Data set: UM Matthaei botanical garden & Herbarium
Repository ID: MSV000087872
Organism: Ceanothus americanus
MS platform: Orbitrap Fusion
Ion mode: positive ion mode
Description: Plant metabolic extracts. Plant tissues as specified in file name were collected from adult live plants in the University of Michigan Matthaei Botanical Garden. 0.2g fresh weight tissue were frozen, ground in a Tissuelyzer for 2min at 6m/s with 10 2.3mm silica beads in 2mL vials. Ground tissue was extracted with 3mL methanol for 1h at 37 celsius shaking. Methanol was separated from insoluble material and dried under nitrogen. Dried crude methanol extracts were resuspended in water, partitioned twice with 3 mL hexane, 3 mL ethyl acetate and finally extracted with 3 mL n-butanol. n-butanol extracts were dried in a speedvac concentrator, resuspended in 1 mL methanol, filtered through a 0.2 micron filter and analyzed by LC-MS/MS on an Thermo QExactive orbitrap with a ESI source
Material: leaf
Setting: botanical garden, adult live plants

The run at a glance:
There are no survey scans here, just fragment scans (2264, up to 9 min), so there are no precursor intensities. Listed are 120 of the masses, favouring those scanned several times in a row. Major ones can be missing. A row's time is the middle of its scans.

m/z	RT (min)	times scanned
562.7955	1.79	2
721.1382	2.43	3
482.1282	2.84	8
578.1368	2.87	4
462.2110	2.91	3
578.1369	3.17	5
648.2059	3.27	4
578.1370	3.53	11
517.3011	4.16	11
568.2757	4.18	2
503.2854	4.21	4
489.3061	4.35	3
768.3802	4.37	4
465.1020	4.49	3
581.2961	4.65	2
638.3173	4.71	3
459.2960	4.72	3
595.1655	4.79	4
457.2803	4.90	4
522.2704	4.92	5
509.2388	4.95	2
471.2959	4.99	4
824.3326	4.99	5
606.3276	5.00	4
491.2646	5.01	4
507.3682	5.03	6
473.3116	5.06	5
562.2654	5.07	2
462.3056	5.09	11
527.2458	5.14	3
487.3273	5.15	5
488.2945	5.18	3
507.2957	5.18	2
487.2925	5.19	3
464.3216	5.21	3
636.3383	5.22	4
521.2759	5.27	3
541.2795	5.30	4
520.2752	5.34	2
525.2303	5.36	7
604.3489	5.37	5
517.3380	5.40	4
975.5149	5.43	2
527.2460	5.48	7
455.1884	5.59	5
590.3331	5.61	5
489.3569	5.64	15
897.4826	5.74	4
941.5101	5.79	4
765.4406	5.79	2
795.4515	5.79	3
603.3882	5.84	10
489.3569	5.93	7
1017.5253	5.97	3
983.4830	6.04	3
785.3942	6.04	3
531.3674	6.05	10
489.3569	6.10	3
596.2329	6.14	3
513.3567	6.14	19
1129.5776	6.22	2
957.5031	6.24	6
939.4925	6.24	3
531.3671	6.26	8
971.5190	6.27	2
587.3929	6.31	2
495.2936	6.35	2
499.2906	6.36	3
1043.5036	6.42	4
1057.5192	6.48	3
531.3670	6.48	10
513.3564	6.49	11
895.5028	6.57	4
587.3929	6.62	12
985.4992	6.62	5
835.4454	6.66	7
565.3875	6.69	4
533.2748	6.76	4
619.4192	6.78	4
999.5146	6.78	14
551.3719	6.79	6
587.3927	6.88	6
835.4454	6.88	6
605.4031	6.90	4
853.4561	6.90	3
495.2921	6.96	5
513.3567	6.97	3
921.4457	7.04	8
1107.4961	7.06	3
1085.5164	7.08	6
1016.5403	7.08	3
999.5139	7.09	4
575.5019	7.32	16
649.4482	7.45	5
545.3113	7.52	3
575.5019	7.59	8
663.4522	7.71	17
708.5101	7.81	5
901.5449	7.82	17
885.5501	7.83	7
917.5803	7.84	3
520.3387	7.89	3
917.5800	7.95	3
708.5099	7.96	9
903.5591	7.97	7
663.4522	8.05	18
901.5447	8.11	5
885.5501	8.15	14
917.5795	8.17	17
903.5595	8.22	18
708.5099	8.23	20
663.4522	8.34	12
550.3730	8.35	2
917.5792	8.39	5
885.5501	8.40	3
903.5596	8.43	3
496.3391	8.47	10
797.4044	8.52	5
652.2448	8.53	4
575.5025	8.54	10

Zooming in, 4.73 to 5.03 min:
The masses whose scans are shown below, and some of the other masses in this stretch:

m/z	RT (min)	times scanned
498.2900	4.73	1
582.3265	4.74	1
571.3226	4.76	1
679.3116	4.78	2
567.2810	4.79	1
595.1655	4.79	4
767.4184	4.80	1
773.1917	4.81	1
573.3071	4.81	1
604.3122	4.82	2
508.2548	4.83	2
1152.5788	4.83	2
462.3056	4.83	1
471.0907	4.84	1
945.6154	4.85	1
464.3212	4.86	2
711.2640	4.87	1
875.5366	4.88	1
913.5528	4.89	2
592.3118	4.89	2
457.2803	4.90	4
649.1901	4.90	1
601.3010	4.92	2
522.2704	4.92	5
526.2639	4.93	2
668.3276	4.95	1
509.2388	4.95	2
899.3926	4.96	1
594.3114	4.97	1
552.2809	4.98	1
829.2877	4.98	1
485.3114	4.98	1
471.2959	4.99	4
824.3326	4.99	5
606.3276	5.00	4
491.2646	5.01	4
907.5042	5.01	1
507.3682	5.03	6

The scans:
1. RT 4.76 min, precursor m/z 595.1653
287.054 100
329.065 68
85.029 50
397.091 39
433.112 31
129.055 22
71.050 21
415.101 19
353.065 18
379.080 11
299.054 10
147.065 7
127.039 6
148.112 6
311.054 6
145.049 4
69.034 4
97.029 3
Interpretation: Composition C27H31O15+; not identified further. Confidence 1.00. Likely class: Flavonoids.
Peaks: 433.112: C21H21O10+ | 415.101: C21H19O9+ | 397.091: C21H17O8+ | 353.065: C19H13O7+ | 329.065: C17H13O7+ | 311.054: C17H11O6+ | 299.054: C16H11O6+ | 287.054: C15H11O6+ | 147.065: C6H11O4+ | 145.049: C6H9O4+ | 129.055: C6H9O3+ | 127.039: C6H7O3+ | 85.029: C4H5O2+ | 71.050: C4H7O+

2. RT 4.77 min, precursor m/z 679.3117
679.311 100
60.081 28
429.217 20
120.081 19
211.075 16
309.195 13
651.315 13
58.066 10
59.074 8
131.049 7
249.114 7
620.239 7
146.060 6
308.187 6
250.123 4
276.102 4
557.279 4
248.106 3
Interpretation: Mass differences fit CO to 651.315, C3H9N to 620.239. Low-mass fragments fit 120.081 C8H10N+, 60.081 C3H10N+, 58.066 C3H8N+. Possible markers: 120.081 (phenylalanine immonium).

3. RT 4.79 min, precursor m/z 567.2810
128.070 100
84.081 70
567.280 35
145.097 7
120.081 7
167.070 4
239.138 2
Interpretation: Low-mass fragments fit 145.097 C6H13N2O2+, 120.081 C8H10N+, 84.081 C5H10N+. Possible markers: 84.081 (lysine or pipecolate immonium).

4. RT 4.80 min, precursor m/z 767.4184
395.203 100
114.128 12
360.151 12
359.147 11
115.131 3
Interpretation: Ion formula probably C38H64NaO14+. Another ion of the same compound would help confirm this. Confidence 0.83.
Peaks: 395.203: C19H32NaO7+ | 360.151: C27H20O+•

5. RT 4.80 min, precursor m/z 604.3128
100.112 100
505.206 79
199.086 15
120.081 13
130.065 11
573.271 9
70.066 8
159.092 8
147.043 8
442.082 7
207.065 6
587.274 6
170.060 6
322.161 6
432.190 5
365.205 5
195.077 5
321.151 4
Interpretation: Low-mass fragments fit 159.092 C10H11N2+, 130.065 C9H8N+, 120.081 C8H10N+, 100.112 C6H14N+, 70.066 C4H8N+.

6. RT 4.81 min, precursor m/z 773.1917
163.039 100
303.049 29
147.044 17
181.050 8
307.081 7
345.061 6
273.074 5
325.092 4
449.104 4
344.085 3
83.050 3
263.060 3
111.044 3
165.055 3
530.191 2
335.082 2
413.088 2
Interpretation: C36H37O19+; most likely C36H36O19 as [M+H]+. No structure assigned. Confidence 0.93. Likely class: Flavonoids.
Structure candidates for C36H36O19 [M+H]+, most likely first: CC1OC(OCC2OC(Oc3c(-c4ccc(O)c(O)c4)oc4cc(O)cc(O)c4c3=O)C(O)C(O)C2OC(=O)C=Cc2ccc(O)c(O)c2)C(O)C(O)C1O (in silico) 4% | CC1OC(Oc2c(-c3ccc(O)c(O)c3)oc3cc(O)cc(O)c3c2=O)C(OC2OC(COC(=O)C=Cc3ccc(O)c(O)c3)C(O)C(O)C2O)C(O)C1O 3% | CC1OC(Oc2cc(O)c3c(=O)c(OC4OC(COC(=O)C=Cc5ccc(O)c(O)c5)C(O)C(O)C4O)c(-c4ccc(O)c(O)c4)oc3c2)C(O)C(O)C1O 3% | something else 90%
Peaks: 345.061: C17H13O8+ | 325.092: C15H17O8+ | 307.081: C15H15O7+ | 303.049: C15H11O7+ | 181.050: C9H9O4+ | 163.039: C9H7O3+ | 147.044: C9H7O2+

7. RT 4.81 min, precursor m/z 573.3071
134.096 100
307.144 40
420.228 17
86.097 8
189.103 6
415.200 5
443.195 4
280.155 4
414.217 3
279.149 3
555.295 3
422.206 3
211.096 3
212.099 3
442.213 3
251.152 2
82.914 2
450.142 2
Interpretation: Low-mass fragments fit 134.096 C9H12N+, 86.097 C5H12N+. Formula candidates: C33H41N4O5+ 0.13.

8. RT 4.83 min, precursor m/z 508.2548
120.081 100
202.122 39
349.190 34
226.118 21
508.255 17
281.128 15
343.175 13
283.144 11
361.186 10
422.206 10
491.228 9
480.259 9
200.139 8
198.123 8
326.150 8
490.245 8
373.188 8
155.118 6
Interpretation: C27H34N5O5+; most likely C27H33N5O5 as [M+H]+. No structure assigned. Confidence 0.83. Likely class: Carboxylic acids and derivatives.
Peaks: 508.255: C27H34N5O5+ (precursor) | 491.228: C27H31N4O5+ (NH3 lost) | 490.245: C27H32N5O4+ (H2O lost) | 480.259: C26H34N5O4+ (CO lost) | 373.188: C19H25N4O4+ | 361.186: C18H25N4O4+ | 349.190: C22H25N2O2+ | 343.175: C18H23N4O3+ | 326.150: C18H20N3O3+ | 283.144: C17H19N2O2+ | 281.128: C17H17N2O2+ | 226.118: C10H16N3O3+ | 202.122: C13H16NO+ | 200.139: C9H18N3O2+ | 198.123: C9H16N3O2+ | 155.118: C8H15N2O+ | 120.081: C8H10N+

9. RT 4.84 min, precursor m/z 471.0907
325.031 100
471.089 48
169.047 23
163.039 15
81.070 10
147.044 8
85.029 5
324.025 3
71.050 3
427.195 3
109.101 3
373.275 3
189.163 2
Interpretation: C21H20O11, [M+Na]+: quercitrin or an isomer (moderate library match). CC1OC(Oc2c(-c3ccc(O)c(O)c3)oc3cc(O)cc(O)c3c2=O)C(O)C(O)C1O. Compound class: Phenylpropanoids and polyketides > Flavonoids.
Peaks: 471.089: C21H20NaO11+ (precursor) | 325.031: C15H10NaO7+ | 169.047: C6H10NaO4+ | 85.029: C4H5O2+ | 71.050: C4H7O+

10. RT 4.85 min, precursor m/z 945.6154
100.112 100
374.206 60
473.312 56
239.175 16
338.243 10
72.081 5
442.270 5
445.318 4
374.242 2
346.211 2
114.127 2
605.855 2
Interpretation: C52H81N8O8+; most likely C26H40N4O4 as [2M+H]+. No structure assigned. Another ion of the same compound would help confirm this. Confidence 0.78.
Peaks: 338.243: C18H32N3O3+ | 239.175: C13H23N2O2+ | 100.112: C6H14N+ | 72.081: C4H10N+

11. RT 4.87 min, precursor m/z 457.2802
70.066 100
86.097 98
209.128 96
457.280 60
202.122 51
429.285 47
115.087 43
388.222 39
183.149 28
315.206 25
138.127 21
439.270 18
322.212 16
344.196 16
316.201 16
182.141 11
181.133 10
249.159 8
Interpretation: C25H37N4O4+; most likely C25H36N4O4 as [M+H]+. No structure assigned. Confidence 0.97. Likely class: Carboxylic acids and derivatives.
Peaks: 457.280: C25H37N4O4+ (precursor) | 439.270: C25H35N4O3+ (H2O lost) | 429.285: C24H37N4O3+ (CO lost) | 388.222: C21H30N3O4+ (C4H7N lost) | 344.196: C19H26N3O3+ | 322.212: C17H28N3O3+ | 316.201: C18H26N3O2+ | 315.206: C19H27N2O2+ | 249.159: C14H21N2O2+ | 209.128: C11H17N2O2+ | 202.122: C13H16NO+ | 183.149: C10H19N2O+ | 181.133: C10H17N2O+ | 138.127: C9H16N+ | 115.087: C5H11N2O+ | 86.097: C5H12N+ | 70.066: C4H8N+

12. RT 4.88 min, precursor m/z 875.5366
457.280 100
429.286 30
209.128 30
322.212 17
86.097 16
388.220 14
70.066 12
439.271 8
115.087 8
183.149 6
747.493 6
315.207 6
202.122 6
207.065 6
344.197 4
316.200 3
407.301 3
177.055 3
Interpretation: Low-mass fragments fit 115.087 C5H11N2O+, 86.097 C5H12N+, 70.066 C4H8N+. Possible markers: 86.097 (leucine or isoleucine immonium).

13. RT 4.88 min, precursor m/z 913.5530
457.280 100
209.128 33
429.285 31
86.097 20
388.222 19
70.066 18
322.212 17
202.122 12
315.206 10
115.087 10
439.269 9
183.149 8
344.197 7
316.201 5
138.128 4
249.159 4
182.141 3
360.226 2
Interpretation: Comes out with scan 11, and together they fit one molecule, C25H36N4O4, as [M+H]+ there and [2M+H]+ here. That would make the ion C50H73N8O8+.
Peaks: 344.197: C19H26N3O3+ | 316.201: C18H26N3O2+ | 209.128: C11H17N2O2+ | 202.122: C13H16NO+ | 183.149: C10H19N2O+ | 115.087: C5H11N2O+ | 86.097: C5H12N+ | 70.066: C4H8N+

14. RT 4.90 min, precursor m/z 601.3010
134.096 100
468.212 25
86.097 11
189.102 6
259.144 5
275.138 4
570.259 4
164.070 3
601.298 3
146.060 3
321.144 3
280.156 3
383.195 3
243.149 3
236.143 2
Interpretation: Low-mass fragments fit 134.096 C9H12N+, 86.097 C5H12N+.

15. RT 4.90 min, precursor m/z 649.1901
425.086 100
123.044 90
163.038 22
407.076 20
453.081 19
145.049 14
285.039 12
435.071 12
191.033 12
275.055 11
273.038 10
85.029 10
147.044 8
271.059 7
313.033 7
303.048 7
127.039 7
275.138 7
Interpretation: Ion formula probably C34H33O13+. This scan alone may not settle the call. Confidence 0.72.
Peaks: 453.081: C23H17O10+ | 435.071: C23H15O9+ | 425.086: C22H17O9+ | 407.076: C22H15O8+ | 313.033: C16H9O7+ | 285.039: C15H9O6+ | 275.055: C14H11O6+ | 273.038: C14H9O6+ | 271.059: C15H11O5+ | 191.033: C10H7O4+ | 163.038: C9H7O3+ | 147.044: C9H7O2+ | 145.049: C6H9O4+ | 127.039: C6H7O3+ | 123.044: C7H7O2+ | 85.029: C4H5O2+

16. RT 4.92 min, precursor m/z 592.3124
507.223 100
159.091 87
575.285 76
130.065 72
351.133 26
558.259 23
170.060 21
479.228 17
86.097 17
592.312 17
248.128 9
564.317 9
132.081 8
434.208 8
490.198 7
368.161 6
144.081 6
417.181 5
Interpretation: C32H42N5O6+; most likely C32H41N5O6 as [M+H]+. No structure assigned. Confidence 0.96. Likely class: Carboxylic acids and derivatives.
Peaks: 592.312: C32H42N5O6+ (precursor) | 575.285: C32H39N4O6+ (NH3 lost) | 564.317: C31H42N5O5+ (CO lost) | 507.223: C27H31N4O6+ (C5H11N lost) | 490.198: C27H28N3O6+ | 479.228: C26H31N4O5+ | 434.208: C25H28N3O4+ | 417.181: C25H25N2O4+ | 368.161: C20H22N3O4+ | 248.128: C14H18NO3+ | 170.060: C11H8NO+ | 159.091: C10H11N2+ | 144.081: C10H10N+ | 132.081: C9H10N+ | 130.065: C9H8N+ | 86.097: C5H12N+

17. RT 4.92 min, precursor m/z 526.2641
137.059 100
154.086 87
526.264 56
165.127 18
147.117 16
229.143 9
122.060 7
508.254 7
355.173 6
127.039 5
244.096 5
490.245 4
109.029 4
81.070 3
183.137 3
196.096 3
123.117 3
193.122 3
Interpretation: Ion formula probably C26H40NO10+. Confidence 0.79.
Peaks: 526.264: C26H40NO10+ (precursor) | 508.254: C26H38NO9+ (H2O lost) | 244.096: C14H14NO3+ | 229.143: C12H21O4+ | 165.127: C11H17O+ | 154.086: C8H12NO2+ | 147.117: C11H15+ | 137.059: C8H9O2+ | 127.039: C6H7O3+ | 122.060: C7H8NO+

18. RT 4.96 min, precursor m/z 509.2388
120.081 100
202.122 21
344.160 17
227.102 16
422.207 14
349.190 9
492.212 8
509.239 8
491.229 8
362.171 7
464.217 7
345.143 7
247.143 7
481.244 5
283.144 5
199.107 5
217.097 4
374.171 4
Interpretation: Composition C27H33N4O6+; not identified further. Confidence 0.98. Likely class: Carboxylic acids and derivatives.
Peaks: 509.239: C27H33N4O6+ (precursor) | 492.212: C27H30N3O6+ (NH3 lost) | 491.229: C27H31N4O5+ (H2O lost) | 481.244: C26H33N4O5+ (CO lost) | 464.217: C26H30N3O5+ (CH3NO lost) | 422.207: C24H28N3O4+ (C3H5NO2 lost) | 374.171: C19H24N3O5+ | 362.171: C18H24N3O5+ | 349.190: C22H25N2O2+ | 345.143: C18H21N2O5+ | 344.160: C18H22N3O4+ | 283.144: C17H19N2O2+ | 247.143: C14H19N2O2+ | 227.102: C10H15N2O4+ | 217.097: C12H13N2O2+ | 202.122: C13H16NO+ | 120.081: C8H10N+

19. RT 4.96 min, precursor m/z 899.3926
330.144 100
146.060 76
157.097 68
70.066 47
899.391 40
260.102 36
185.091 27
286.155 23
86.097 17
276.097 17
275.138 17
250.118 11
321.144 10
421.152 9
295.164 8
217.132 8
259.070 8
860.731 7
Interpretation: Low-mass fragments fit 86.097 C5H12N+, 70.066 C4H8N+. Possible markers: 86.097 (leucine or isoleucine immonium), 70.066 (proline immonium).

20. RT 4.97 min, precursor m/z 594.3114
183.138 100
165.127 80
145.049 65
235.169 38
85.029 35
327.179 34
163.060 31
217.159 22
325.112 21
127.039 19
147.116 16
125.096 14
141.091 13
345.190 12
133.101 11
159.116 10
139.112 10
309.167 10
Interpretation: C27H48NO13+; most likely C27H44O13 as [M+NH4]+. No structure assigned. Confidence 0.97.
Peaks: 345.190: C17H29O7+ | 327.179: C17H27O6+ | 325.112: C12H21O10+ | 235.169: C15H23O2+ | 217.159: C15H21O+ | 183.138: C11H19O2+ | 165.127: C11H17O+ | 163.060: C6H11O5+ | 159.116: C12H15+ | 147.116: C11H15+ | 145.049: C6H9O4+ | 141.091: C8H13O2+ | 139.112: C9H15O+ | 133.101: C10H13+ | 127.039: C6H7O3+ | 125.096: C8H13O+ | 85.029: C4H5O2+

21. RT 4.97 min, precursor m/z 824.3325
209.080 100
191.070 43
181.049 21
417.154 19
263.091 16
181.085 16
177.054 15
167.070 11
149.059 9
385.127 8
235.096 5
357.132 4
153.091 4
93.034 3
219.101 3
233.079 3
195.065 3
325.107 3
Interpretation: C39H54NO18+; most likely C39H50O18 as [M+NH4]+. No structure assigned. Confidence 0.98. Likely class: Lignan glycosides.
Structure candidates for C39H50O18 [M+NH4]+, most likely first: COc1cc(C2OCC3C(c4cc(OC)c(OC(CO)C(O)c5cc(OC)c(OC6OC(CO)C(O)C(O)C6O)c(OC)c5)c(OC)c4)OCC23)cc(OC)c1O 9% | COc1cc(C(O)C(CO)Oc2c(OC)cc(C3OCC4C(c5cc(OC)c(OC6OC(CO)C(O)C(O)C6O)c(OC)c5)OCC34)cc2OC)cc(OC)c1O 7% | something else 84%
Peaks: 417.154: C22H25O8+ | 385.127: C21H21O7+ | 263.091: C14H15O5+ | 235.096: C13H15O4+ | 209.080: C11H13O4+ | 191.070: C11H11O3+ | 181.085: C10H13O3+ | 181.049: C9H9O4+ | 177.054: C10H9O3+ | 167.070: C9H11O3+ | 153.091: C9H13O2+ | 149.059: C9H9O2+

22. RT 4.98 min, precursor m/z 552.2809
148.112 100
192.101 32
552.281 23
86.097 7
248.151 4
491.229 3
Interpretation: Ion formula probably C28H42NO10+. Another ion of the same compound would help confirm this. Confidence 0.69.
Peaks: 552.281: C28H42NO10+ (precursor) | 192.101: C11H14NO2+ | 148.112: C10H14N+ | 86.097: C5H12N+

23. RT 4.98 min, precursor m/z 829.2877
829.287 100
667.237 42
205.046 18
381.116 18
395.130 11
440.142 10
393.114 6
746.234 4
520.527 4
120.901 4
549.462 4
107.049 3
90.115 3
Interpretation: Comes out with scan 21, and together they fit one molecule, C39H50O18, as [M+NH4]+ there and [M+Na]+ here. That would make the ion C39H50NaO18+.
Structure candidates for C39H50O18 [M+Na]+, most likely first: COc1cc(C2OCC3C(c4cc(OC)c(OC(CO)C(O)c5cc(OC)c(OC6OC(CO)C(O)C(O)C6O)c(OC)c5)c(OC)c4)OCC23)cc(OC)c1O 29% | COc1cc(C(O)C(CO)Oc2c(OC)cc(C3OCC4C(c5cc(OC)c(OC6OC(CO)C(O)C(O)C6O)c(OC)c5)OCC34)cc2OC)cc(OC)c1O 7% | COc1cc(C2OCC3C(c4cc(OC)c(OC(CO)C(O)c5ccc(OC)c(OC6OC(CO)C(O)C(O)C6O)c5OC)c(OC)c4)OCC23)cc(OC)c1O (in silico) 3% | something else 61%
Peaks: 829.287: C39H50NaO18+ (precursor) | 667.237: C33H40NaO13+ | 393.114: C26H17O4+ | 381.116: C16H22NaO9+ | 205.046: C9H10NaO4+ | 107.049: C7H7O+

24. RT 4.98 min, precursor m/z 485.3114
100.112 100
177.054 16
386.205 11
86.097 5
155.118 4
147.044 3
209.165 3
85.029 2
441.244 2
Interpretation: Low-mass fragments fit 100.112 C6H14N+, 86.097 C5H12N+.

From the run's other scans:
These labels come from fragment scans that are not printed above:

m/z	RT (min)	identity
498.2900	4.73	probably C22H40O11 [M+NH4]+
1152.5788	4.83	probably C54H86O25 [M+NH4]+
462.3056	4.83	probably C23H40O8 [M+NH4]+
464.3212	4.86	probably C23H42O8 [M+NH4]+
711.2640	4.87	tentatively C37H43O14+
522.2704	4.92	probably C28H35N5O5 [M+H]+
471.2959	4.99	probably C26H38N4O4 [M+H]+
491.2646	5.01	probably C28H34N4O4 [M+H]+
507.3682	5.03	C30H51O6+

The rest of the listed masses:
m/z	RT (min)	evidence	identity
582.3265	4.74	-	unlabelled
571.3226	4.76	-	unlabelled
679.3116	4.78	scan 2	unlabelled
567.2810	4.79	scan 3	unlabelled
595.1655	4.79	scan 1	C27H31O15+
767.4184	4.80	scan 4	tentatively C38H64NaO14+
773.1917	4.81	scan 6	probably C36H36O19 [M+H]+
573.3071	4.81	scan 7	unlabelled
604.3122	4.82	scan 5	unlabelled
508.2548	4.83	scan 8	probably C27H33N5O5 [M+H]+
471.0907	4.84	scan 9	tentatively quercitrin or an isomer, C21H20O11 [M+Na]+
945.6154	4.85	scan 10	probably C26H40N4O4 [2M+H]+
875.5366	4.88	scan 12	unlabelled
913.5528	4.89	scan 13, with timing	probably [2M+H]+ of the molecule that gives 457.2803 (C25H36N4O4)
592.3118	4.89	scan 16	probably C32H41N5O6 [M+H]+
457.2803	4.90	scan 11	probably C25H36N4O4 [M+H]+
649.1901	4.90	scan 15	tentatively C34H33O13+
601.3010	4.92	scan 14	unlabelled
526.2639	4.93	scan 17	tentatively C26H40NO10+
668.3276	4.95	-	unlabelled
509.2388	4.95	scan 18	C27H33N4O6+
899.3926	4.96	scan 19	unlabelled
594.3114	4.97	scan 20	probably C27H44O13 [M+NH4]+
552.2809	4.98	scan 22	tentatively C28H42NO10+
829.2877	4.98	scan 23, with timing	probably [M+Na]+ of the molecule that gives 824.3326 (C39H50O18)
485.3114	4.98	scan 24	unlabelled
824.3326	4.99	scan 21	probably C39H50O18 [M+NH4]+
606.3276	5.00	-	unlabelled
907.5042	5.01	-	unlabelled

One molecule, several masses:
- At 4.90 min, 2 masses probably come from one molecule, C25H36N4O4: 457.2803 [M+H]+ and 913.5528 [2M+H]+.
- At 4.99 min, 2 masses probably come from one molecule, C39H50O18: 824.3326 [M+NH4]+ and 829.2877 [M+Na]+.